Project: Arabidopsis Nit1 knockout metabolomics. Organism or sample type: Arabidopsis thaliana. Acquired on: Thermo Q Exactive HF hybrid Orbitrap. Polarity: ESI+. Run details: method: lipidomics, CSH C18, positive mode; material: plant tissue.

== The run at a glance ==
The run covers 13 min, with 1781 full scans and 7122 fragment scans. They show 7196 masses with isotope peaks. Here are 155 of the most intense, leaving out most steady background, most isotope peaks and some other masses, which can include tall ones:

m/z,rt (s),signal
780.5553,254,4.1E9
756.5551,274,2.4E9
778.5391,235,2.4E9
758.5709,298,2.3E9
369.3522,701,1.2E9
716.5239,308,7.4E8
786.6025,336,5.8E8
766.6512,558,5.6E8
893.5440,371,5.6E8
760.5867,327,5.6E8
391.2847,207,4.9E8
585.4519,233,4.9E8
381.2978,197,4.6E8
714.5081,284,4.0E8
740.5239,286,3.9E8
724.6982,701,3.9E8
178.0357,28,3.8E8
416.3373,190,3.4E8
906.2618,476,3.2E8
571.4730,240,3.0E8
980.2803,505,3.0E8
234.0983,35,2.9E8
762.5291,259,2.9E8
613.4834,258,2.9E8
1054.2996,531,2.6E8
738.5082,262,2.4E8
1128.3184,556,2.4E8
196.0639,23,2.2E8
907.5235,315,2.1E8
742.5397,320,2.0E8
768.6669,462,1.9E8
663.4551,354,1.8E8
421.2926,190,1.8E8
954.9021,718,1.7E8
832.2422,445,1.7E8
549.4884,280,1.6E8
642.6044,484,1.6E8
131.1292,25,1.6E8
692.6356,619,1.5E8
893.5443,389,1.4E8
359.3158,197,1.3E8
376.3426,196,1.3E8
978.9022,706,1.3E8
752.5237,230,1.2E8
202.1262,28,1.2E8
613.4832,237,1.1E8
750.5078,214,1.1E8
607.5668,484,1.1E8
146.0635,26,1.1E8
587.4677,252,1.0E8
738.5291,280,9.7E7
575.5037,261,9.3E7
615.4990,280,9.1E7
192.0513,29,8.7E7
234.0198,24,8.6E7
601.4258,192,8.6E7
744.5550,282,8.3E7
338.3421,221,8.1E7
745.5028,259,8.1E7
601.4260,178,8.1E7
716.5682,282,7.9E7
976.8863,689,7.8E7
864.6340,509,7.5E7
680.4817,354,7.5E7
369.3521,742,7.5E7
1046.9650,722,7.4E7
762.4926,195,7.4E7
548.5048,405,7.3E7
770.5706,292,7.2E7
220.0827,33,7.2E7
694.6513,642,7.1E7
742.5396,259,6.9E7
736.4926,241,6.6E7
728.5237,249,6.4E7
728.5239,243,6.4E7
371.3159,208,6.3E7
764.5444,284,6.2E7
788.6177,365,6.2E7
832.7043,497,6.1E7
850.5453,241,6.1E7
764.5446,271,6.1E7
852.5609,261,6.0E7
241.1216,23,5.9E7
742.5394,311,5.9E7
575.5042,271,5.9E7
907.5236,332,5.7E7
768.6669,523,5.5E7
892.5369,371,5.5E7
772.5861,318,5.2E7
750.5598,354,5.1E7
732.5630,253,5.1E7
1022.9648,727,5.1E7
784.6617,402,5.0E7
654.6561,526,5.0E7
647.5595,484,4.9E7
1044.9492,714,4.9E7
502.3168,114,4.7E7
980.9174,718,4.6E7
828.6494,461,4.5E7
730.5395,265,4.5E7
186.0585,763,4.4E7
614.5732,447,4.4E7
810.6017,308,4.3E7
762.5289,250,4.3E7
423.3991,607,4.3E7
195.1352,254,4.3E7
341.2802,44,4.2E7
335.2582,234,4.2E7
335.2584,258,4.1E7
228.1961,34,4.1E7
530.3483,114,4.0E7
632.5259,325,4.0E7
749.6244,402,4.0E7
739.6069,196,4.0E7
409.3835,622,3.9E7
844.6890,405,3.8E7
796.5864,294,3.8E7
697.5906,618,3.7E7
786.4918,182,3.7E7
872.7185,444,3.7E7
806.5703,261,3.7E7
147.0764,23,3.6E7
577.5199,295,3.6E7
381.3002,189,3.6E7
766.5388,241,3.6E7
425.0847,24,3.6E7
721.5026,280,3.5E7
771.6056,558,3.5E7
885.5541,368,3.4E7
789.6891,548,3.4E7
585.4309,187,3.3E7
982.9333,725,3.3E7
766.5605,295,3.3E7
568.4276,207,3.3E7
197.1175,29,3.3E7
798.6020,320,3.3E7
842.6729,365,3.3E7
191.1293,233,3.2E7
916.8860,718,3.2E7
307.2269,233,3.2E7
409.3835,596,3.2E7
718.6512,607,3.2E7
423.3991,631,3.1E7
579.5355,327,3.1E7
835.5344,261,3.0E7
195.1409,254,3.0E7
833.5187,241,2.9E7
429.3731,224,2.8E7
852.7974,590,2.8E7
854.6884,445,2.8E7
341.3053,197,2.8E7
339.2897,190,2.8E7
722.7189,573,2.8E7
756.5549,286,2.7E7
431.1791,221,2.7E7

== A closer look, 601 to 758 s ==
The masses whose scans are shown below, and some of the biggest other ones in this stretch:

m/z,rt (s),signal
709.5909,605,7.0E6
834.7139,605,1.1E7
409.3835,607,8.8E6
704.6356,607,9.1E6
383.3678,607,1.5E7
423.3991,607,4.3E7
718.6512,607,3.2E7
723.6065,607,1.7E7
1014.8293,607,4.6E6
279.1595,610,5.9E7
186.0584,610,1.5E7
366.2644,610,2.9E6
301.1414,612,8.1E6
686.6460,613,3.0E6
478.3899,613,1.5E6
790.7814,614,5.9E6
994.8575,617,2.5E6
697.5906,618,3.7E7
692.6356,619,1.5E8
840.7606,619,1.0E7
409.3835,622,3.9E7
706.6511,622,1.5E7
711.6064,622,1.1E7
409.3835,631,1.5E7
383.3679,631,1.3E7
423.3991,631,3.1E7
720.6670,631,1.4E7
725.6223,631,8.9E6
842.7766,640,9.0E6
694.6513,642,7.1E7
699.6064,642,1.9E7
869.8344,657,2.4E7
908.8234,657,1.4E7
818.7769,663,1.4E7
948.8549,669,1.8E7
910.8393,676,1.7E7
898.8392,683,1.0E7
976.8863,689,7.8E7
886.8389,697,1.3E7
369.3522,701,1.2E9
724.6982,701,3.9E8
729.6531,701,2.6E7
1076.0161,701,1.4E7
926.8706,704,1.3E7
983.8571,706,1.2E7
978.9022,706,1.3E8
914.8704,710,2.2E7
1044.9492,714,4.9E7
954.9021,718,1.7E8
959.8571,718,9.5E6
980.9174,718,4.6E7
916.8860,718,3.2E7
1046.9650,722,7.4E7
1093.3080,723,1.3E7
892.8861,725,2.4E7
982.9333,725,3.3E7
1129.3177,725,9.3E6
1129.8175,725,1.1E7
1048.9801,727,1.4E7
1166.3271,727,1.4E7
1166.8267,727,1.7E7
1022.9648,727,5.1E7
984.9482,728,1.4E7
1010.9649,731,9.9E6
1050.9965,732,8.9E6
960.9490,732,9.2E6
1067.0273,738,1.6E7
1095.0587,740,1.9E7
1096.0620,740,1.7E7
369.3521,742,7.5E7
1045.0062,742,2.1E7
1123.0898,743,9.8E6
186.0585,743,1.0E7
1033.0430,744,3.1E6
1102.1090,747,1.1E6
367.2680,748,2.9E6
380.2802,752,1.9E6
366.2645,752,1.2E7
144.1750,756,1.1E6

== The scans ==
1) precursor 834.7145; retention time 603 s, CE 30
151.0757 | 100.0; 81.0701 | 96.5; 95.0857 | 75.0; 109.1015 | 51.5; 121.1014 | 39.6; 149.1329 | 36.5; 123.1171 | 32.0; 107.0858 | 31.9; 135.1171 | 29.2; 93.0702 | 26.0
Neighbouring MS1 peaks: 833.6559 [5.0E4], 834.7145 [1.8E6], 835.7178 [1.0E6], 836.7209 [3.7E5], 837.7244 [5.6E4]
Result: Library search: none. No formula scored well. Low-mass fragments fit 151.0757 C9H11O2+, 149.1329 C11H17+, 135.1171 C10H15+, 123.1171 C9H15+, 109.1015 C8H13+, 107.0858 C8H11+, 95.0857 C7H11+, 93.0702 C7H9+, 81.0701 C6H9+.

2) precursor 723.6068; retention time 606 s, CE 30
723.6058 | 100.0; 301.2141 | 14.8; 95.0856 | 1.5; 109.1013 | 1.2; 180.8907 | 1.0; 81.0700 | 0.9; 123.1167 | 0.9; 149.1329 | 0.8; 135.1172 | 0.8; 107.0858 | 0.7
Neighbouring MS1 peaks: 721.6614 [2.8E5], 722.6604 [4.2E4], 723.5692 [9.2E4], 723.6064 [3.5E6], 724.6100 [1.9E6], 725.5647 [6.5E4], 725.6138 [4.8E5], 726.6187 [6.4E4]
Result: Likely formula C49H80O2 ([M+Na]+, ion C49H80NaO2+). Estimated probability 0.86.
Assigned peaks: 723.6058: C49H80NaO2+ precursor; 301.2141: C18H30NaO2+; 149.1329: C11H17+; 135.1172: C10H15+; 123.1167: C9H15+; 109.1013: C8H13+; 107.0858: C8H11+; 95.0856: C7H11+; 81.0700: C6H9+

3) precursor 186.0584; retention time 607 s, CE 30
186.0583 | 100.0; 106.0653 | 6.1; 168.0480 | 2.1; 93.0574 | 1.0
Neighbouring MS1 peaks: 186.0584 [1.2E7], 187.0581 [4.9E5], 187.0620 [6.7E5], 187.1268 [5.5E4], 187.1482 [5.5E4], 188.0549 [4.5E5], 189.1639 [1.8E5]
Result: Ion formula probably C8H12NO2S+. This spectrum alone may not be enough to confirm it. Estimated probability 0.74.
Assigned peaks: 186.0583: C8H12NO2S+ precursor; 168.0480: C8H10NOS+ (loss of H2O); 106.0653: C7H8N+ (loss of CH4O2S); 93.0574: C6H7N+•

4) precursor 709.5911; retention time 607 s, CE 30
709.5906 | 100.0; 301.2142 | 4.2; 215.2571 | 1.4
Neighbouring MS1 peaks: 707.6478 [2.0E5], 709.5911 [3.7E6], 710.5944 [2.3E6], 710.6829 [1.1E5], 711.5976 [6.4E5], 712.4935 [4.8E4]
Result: Likely formula C48H78O2 ([M+Na]+, ion C48H78NaO2+). This ion alone may not settle the call. Estimated probability 0.72.
Assigned peaks: 709.5906: C48H78NaO2+ precursor; 301.2142: C18H30NaO2+

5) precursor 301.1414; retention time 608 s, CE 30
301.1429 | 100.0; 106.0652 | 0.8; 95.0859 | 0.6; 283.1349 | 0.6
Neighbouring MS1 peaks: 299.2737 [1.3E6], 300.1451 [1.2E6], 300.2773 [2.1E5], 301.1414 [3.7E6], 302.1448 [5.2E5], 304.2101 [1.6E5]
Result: Ion formula probably C16H22NaO4+. A better scan would help confirm this.

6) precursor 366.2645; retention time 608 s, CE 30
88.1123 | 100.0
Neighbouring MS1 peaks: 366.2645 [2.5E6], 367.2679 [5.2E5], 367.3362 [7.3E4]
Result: Ion formula probably C21H36NO4+. Estimated probability 0.83.
Assigned peaks: 88.1123: C5H14N+

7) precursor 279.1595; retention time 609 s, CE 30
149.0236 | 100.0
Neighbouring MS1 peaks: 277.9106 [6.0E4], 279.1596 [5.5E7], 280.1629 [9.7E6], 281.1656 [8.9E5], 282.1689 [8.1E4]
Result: Tentatively Dibutyl phthalate, CCCCOC(=O)c1ccccc1C(=O)OCCCC or a related isomer (C16H22O4, [M+H]+). Estimated probability 0.61. Class: Benzene and substituted derivatives.
Assigned peaks: 149.0236: C8H5O3+ (loss of C8H18O)
Candidates for C16H22O4 [M+H]+, with the chance of each: Dibutyl phthalate, CCCCOC(=O)c1ccccc1C(=O)OCCCC (47%); Diisobutyl phthalate, CC(C)COC(=O)c1ccccc1C(=O)OCC(C)C (6%); Octyl hydrogen phthalate, CCCCCCCCOC(=O)c1ccccc1C(=O)O (5%); not listed (42%)

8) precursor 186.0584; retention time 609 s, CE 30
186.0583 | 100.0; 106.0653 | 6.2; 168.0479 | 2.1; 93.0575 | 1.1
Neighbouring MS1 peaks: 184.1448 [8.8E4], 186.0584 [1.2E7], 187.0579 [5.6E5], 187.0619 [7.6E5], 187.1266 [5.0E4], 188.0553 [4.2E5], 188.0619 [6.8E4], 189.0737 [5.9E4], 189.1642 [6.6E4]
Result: Ion formula probably C8H12NO2S+. This spectrum alone may not be enough to confirm it. Estimated probability 0.81.
Assigned peaks: 186.0583: C8H12NO2S+ precursor; 168.0479: C8H10NOS+ (loss of H2O); 106.0653: C7H8N+ (loss of CH4O2S); 93.0575: C6H7N+•

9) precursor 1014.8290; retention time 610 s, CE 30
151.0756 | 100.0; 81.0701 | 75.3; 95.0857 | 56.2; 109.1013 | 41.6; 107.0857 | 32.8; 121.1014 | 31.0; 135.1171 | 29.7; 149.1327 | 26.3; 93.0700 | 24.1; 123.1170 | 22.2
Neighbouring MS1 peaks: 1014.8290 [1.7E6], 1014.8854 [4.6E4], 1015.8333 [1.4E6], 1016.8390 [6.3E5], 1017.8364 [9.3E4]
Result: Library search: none. No formula scored well. Low-mass fragments fit 151.0756 C9H11O2+, 149.1327 C11H17+, 135.1171 C10H15+, 123.1170 C9H15+, 109.1013 C8H13+, 107.0857 C8H11+, 95.0857 C7H11+, 93.0700 C7H9+, 81.0701 C6H9+.

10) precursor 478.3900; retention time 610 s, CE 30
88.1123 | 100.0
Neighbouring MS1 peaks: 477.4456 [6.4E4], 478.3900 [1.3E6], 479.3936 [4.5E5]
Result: Ion formula C29H52NO4+; adduct and structure open. Estimated probability 0.91. Class: Steroids and steroid derivatives. A better scan would help confirm this.
Assigned peaks: 88.1123: C5H14N+

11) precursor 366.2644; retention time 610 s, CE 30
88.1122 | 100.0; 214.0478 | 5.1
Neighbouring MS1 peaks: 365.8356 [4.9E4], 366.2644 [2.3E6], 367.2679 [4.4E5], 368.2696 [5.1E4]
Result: Ion formula probably C21H36NO4+. Estimated probability 0.78.
Assigned peaks: 88.1122: C5H14N+

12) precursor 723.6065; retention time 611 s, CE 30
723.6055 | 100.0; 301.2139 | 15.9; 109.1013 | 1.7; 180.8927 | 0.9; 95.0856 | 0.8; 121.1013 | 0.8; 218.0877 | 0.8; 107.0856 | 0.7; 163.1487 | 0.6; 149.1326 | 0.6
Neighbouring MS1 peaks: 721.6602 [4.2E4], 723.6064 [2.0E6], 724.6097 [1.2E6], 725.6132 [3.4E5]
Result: Likely formula C49H80O2 ([M+Na]+, ion C49H80NaO2+). Estimated probability 0.85.
Assigned peaks: 723.6055: C49H80NaO2+ precursor; 301.2139: C18H30NaO2+; 163.1487: C12H19+; 109.1013: C8H13+; 107.0856: C8H11+; 95.0856: C7H11+

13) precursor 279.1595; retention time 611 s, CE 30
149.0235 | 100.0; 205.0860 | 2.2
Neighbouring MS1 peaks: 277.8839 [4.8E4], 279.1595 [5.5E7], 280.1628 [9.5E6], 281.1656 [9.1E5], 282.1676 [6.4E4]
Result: Tentatively Dibutyl phthalate, CCCCOC(=O)c1ccccc1C(=O)OCCCC or a related isomer (C16H22O4, [M+H]+). Estimated probability 0.61. Class: Benzene and substituted derivatives.
Assigned peaks: 149.0235: C8H5O3+ (loss of C8H18O)
Candidates for C16H22O4 [M+H]+, with the chance of each: Dibutyl phthalate, CCCCOC(=O)c1ccccc1C(=O)OCCCC (47%); Diisobutyl phthalate, CC(C)COC(=O)c1ccccc1C(=O)OCC(C)C (6%); Octyl hydrogen phthalate, CCCCCCCCOC(=O)c1ccccc1C(=O)O (5%); not listed (42%)

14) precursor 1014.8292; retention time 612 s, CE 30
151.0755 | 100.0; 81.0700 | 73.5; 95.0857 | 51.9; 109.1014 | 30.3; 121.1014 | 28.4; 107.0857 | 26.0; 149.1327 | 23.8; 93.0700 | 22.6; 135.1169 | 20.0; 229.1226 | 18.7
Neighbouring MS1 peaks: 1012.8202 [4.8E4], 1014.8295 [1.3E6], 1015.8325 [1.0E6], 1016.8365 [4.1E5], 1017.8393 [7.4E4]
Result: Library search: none. No formula scored well. Low-mass fragments fit 151.0755 C9H11O2+, 149.1327 C11H17+, 135.1169 C10H15+, 109.1014 C8H13+, 107.0857 C8H11+, 95.0857 C7H11+, 93.0700 C7H9+, 81.0700 C6H9+.

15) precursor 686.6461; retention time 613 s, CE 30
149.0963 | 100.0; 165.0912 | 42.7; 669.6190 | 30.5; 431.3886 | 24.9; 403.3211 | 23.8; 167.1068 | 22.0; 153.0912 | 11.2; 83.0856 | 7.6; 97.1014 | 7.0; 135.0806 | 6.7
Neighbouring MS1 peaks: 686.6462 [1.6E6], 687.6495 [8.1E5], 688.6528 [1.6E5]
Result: Tentatively CCCCCCCCCCCCCCCC(=O)Oc1c(C)c(C)c2c(c1C)CCC(C)(CCCC(C)CCCC(C)CCCC(C)C)O2 or a related isomer (C45H80O3, [M+NH4]+). Estimated probability 0.68. Class: Prenol lipids.
Assigned peaks: 669.6190: C45H81O3+ (loss of NH3); 431.3886: C29H51O2+; 403.3211: C26H43O3+; 167.1068: C10H15O2+; 165.0912: C10H13O2+; 153.0912: C9H13O2+; 149.0963: C10H13O+; 135.0806: C9H11O+; 97.1014: C7H13+; 83.0856: C6H11+

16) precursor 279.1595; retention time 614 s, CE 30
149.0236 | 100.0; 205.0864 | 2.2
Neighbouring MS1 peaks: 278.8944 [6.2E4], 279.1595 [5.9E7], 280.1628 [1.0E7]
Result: Tentatively Dibutyl phthalate, CCCCOC(=O)c1ccccc1C(=O)OCCCC or a related isomer (C16H22O4, [M+H]+). Estimated probability 0.61.
Assigned peaks: 149.0236: C8H5O3+ (loss of C8H18O)
Candidates for C16H22O4 [M+H]+, with the chance of each: Dibutyl phthalate, CCCCOC(=O)c1ccccc1C(=O)OCCCC (47%); Diisobutyl phthalate, CC(C)COC(=O)c1ccccc1C(=O)OCC(C)C (5%); Octyl hydrogen phthalate, CCCCCCCCOC(=O)c1ccccc1C(=O)O (4%); not listed (44%)

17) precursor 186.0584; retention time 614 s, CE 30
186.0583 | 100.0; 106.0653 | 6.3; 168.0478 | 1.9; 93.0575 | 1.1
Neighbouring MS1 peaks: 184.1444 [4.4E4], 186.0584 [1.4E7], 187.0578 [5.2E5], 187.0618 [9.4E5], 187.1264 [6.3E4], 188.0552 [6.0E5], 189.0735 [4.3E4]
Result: Ion formula probably C8H12NO2S+. This spectrum alone may not be enough to confirm it. Estimated probability 0.81.
Assigned peaks: 186.0583: C8H12NO2S+ precursor; 168.0478: C8H10NOS+ (loss of H2O); 106.0653: C7H8N+ (loss of CH4O2S); 93.0575: C6H7N+•

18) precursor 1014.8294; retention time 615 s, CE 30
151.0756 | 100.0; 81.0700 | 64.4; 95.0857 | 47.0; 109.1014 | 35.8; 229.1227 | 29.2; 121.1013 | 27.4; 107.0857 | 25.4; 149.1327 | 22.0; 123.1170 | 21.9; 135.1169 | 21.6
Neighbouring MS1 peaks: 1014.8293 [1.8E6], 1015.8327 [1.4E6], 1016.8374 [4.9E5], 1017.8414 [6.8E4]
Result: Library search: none. No formula scored well. Low-mass fragments fit 151.0756 C9H11O2+, 149.1327 C11H17+, 135.1169 C10H15+, 123.1170 C9H15+, 109.1014 C8H13+, 107.0857 C8H11+, 95.0857 C7H11+, 81.0700 C6H9+.

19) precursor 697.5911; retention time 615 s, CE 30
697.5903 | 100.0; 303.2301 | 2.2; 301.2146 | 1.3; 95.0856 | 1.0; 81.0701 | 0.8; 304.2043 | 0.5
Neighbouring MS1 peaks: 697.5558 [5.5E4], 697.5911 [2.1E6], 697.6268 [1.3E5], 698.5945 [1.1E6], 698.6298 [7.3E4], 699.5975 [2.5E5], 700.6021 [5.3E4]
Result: Likely the lipid CE 20:3 (C47H78O2, [M+Na]+). This ion alone may not settle the call. Estimated probability 0.80.
Assigned peaks: 697.5903: C47H78NaO2+ precursor; 303.2301: C18H32NaO2+; 301.2146: C18H30NaO2+; 95.0856: C7H11+; 81.0701: C6H9+

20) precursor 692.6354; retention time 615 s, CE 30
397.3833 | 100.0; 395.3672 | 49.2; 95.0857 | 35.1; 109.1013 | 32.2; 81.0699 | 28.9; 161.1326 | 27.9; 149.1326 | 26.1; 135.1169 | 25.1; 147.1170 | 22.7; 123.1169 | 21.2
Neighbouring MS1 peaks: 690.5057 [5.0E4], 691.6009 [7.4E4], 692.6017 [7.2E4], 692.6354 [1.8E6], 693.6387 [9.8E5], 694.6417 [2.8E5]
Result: Elutes with scan 19, and the two masses fit one molecule, C47H78O2, as [M+Na]+ there and [M+NH4]+ here. The ion is then C47H82NO2+.
Assigned peaks: 397.3833: C29H49+; 395.3672: C29H47+; 161.1326: C12H17+; 149.1326: C11H17+; 147.1170: C11H15+; 135.1169: C10H15+; 123.1169: C9H15+; 109.1013: C8H13+; 95.0857: C7H11+; 81.0699: C6H9+

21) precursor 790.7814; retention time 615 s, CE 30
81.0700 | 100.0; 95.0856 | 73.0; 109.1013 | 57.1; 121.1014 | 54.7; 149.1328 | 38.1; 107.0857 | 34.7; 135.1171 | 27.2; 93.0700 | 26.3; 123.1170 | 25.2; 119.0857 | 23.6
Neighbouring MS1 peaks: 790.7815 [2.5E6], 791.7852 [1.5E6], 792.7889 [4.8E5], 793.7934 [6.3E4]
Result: Ion formula probably C55H100NO+. Estimated probability 0.58.
Assigned peaks: 149.1328: C11H17+; 135.1171: C10H15+; 123.1170: C9H15+; 119.0857: C9H11+; 109.1013: C8H13+; 107.0857: C8H11+; 95.0856: C7H11+; 93.0700: C7H9+; 81.0700: C6H9+

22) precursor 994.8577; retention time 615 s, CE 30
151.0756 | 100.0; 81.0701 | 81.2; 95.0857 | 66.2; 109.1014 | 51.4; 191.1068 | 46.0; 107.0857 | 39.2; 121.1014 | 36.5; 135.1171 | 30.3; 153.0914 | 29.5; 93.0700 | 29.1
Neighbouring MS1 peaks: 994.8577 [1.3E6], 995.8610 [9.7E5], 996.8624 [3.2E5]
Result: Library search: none. No formula scored well. Low-mass fragments fit 153.0914 C9H13O2+, 151.0756 C9H11O2+, 135.1171 C10H15+, 109.1014 C8H13+, 107.0857 C8H11+, 95.0857 C7H11+, 93.0700 C7H9+, 81.0701 C6H9+.

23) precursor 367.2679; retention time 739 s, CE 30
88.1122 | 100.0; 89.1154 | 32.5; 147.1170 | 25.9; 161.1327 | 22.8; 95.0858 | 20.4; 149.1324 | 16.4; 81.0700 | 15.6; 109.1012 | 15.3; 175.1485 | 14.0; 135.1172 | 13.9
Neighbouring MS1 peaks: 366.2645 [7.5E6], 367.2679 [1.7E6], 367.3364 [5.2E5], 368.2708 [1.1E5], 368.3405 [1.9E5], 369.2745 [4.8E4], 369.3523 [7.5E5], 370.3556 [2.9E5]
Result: Ion formula C21H36NO4+; adduct and structure open. The selected precursor is its M+1 isotope peak. Estimated probability 0.93.

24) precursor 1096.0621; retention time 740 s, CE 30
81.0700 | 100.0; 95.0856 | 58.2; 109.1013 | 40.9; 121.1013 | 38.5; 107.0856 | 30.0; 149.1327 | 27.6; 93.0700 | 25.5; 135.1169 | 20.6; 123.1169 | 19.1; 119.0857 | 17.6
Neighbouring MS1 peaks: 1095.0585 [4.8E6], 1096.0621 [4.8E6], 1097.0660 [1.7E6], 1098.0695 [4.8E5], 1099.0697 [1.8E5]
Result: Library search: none. No formula scored well. Low-mass fragments fit 149.1327 C11H17+, 135.1169 C10H15+, 123.1169 C9H15+, 119.0857 C9H11+, 109.1013 C8H13+, 107.0856 C8H11+, 95.0856 C7H11+, 93.0700 C7H9+, 81.0700 C6H9+.

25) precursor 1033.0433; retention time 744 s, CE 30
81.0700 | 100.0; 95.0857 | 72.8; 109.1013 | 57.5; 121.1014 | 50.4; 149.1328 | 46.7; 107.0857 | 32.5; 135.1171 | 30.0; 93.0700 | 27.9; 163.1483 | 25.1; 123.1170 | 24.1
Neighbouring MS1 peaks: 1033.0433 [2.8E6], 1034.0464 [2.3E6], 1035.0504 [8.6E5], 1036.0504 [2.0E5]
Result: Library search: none. No formula scored well. Low-mass fragments fit 163.1483 C12H19+, 149.1328 C11H17+, 135.1171 C10H15+, 123.1170 C9H15+, 109.1013 C8H13+, 107.0857 C8H11+, 95.0857 C7H11+, 93.0700 C7H9+, 81.0700 C6H9+.

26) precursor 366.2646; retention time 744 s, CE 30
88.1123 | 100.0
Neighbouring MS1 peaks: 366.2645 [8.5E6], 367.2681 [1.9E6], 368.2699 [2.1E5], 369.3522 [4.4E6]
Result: Ion formula probably C21H36NO4+. Estimated probability 0.74.
Assigned peaks: 88.1123: C5H14N+

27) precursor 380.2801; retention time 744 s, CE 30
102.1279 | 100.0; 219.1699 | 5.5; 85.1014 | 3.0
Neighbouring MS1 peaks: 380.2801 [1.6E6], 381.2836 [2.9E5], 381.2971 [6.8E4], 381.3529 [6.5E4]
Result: Ion formula C22H38NO4+; adduct and structure open. Estimated probability 0.93.
Assigned peaks: 102.1279: C6H16N+

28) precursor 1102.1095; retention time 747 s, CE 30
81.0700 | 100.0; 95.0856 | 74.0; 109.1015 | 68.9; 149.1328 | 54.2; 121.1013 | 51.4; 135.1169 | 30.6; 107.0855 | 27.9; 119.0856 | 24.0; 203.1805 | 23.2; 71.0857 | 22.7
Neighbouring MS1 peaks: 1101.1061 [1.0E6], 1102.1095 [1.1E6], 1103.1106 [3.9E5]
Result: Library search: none. No formula scored well. Low-mass fragments fit 149.1328 C11H17+, 135.1169 C10H15+, 119.0856 C9H11+, 109.1015 C8H13+, 107.0855 C8H11+, 95.0856 C7H11+, 81.0700 C6H9+, 71.0857 C5H11+.

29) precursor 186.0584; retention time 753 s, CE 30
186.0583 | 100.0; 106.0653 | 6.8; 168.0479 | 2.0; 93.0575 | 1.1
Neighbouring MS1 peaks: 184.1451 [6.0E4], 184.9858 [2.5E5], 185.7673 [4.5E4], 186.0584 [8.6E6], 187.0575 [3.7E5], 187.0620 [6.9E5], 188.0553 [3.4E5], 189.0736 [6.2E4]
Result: Ion formula probably C8H12NO2S+. This spectrum alone may not be enough to confirm it. Estimated probability 0.82.
Assigned peaks: 186.0583: C8H12NO2S+ precursor; 168.0479: C8H10NOS+ (loss of H2O); 106.0653: C7H8N+ (loss of CH4O2S); 93.0575: C6H7N+•

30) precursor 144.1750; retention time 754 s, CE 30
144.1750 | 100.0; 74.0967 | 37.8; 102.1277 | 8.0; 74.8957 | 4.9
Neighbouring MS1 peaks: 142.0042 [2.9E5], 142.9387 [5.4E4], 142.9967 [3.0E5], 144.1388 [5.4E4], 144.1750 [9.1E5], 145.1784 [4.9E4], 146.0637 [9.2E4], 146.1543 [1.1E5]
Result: Likely formula C9H21N ([M+H]+, ion C9H22N+). Estimated probability 0.89.
Assigned peaks: 144.1750: C9H22N+ precursor; 102.1277: C6H16N+ (loss of C3H6); 74.0967: C4H12N+ (loss of C5H10)
Candidates for C9H21N [M+H]+, with the chance of each: Tripropylamine, CCCN(CCC)CCC (26%); not listed (74%)

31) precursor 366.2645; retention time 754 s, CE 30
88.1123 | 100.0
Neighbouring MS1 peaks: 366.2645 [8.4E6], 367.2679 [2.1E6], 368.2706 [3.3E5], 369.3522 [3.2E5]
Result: Ion formula C21H36NO4+; adduct and structure open. A better scan would help confirm this. Estimated probability 0.93.
Assigned peaks: 88.1123: C5H14N+

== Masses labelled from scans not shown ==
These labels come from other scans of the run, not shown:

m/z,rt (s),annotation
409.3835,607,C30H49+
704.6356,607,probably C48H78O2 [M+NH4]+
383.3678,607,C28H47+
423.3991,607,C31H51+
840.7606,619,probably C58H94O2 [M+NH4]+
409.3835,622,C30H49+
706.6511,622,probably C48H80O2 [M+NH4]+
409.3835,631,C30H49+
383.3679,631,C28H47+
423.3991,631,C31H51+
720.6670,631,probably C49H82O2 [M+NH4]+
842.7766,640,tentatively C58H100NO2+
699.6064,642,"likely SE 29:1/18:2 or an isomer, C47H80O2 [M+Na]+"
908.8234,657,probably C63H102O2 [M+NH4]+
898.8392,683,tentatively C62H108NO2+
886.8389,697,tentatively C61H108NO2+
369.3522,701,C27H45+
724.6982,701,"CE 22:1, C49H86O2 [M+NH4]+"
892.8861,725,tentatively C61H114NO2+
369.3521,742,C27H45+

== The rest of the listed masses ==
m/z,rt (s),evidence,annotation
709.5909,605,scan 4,probably C48H78O2 [M+Na]+
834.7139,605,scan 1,unknown
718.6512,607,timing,probably [M+NH4]+ of the molecule that gives 723.6065 (C49H80O2)
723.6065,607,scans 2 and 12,probably C49H80O2 [M+Na]+
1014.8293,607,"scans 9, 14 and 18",unknown
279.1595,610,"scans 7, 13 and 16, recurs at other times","tentatively Dibutyl phthalate or an isomer, C16H22O4 [M+H]+, usually a lab contaminant (perhaps background, or a peak's tail)"
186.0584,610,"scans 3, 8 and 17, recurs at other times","tentatively C8H12NO2S+ (perhaps background, or a peak's tail)"
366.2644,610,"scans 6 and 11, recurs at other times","tentatively C21H36NO4+ (perhaps background, or a peak's tail)"
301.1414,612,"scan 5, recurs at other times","tentatively C16H22NaO4+ (perhaps background, or a peak's tail)"
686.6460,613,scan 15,"tentatively CCCCCCCCCCCCCCCC(=O)Oc1c(C)c(C)c2c(c1C)CCC(C)(CCCC(C)CCCC(C)CCCC(C)C)O2 or an isomer, C45H80O3 [M+NH4]+"
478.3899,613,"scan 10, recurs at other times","probably C29H52NO4+ (perhaps background, or a peak's tail)"
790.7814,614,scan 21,tentatively C55H100NO+
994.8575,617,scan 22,unknown
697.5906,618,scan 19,"likely CE 20:3, C47H78O2 [M+Na]+"
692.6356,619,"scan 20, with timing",probably [M+NH4]+ of the molecule that gives 697.5906 (likely CE 20:3)
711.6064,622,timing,probably [M+Na]+ of the molecule that gives 706.6511 (C48H80O2)
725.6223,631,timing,probably [M+Na]+ of the molecule that gives 720.6670 (C49H82O2)
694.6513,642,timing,probably [M+NH4]+ of the molecule that gives 699.6064 (likely SE 29:1/18:2 or an isomer)
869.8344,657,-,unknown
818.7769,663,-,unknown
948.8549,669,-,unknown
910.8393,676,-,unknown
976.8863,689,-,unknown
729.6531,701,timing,probably [M+Na]+ of the molecule that gives 724.6982 (CE 22:1)
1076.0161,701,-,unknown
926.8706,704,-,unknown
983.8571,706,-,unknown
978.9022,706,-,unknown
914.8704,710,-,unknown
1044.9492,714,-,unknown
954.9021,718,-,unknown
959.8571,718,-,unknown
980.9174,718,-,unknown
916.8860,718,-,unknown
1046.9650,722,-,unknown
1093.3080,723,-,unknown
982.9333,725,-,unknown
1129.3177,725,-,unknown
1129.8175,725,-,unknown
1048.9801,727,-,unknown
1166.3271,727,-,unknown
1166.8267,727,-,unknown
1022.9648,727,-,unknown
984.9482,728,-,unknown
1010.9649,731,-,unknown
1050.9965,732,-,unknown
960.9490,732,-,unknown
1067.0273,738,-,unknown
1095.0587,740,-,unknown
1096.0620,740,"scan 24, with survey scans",probably an isotope peak of 1095.0587
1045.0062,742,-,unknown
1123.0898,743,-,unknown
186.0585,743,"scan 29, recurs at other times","tentatively C8H12NO2S+ (perhaps background, or a peak's tail)"
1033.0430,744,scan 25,unknown
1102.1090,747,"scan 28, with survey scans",probably an isotope peak of 1101.1056
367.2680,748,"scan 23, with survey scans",probably an isotope peak of 366.2645
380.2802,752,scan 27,C22H38NO4+
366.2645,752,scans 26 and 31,tentatively C21H36NO4+
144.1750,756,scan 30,probably C9H21N [M+H]+

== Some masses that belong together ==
- At 607 s, 2 masses probably come from one molecule, C49H80O2: 723.6065 [M+Na]+ and 718.6512 [M+NH4]+.
- At 618 s, 2 masses probably come from one molecule, likely CE 20:3 (C47H78O2): 697.5906 [M+Na]+ and 692.6356 [M+NH4]+.
- At 622 s, 2 masses probably come from one molecule, C48H80O2: 706.6511 [M+NH4]+ and 711.6064 [M+Na]+.
- At 631 s, 2 masses probably come from one molecule, C49H82O2: 720.6670 [M+NH4]+ and 725.6223 [M+Na]+.
- At 642 s, 2 masses probably come from one molecule, likely SE 29:1/18:2 or an isomer (C47H80O2): 699.6064 [M+Na]+ and 694.6513 [M+NH4]+.
- At 701 s, 2 masses probably come from one molecule, CE 22:1 (C49H86O2): 724.6982 [M+NH4]+ and 729.6531 [M+Na]+.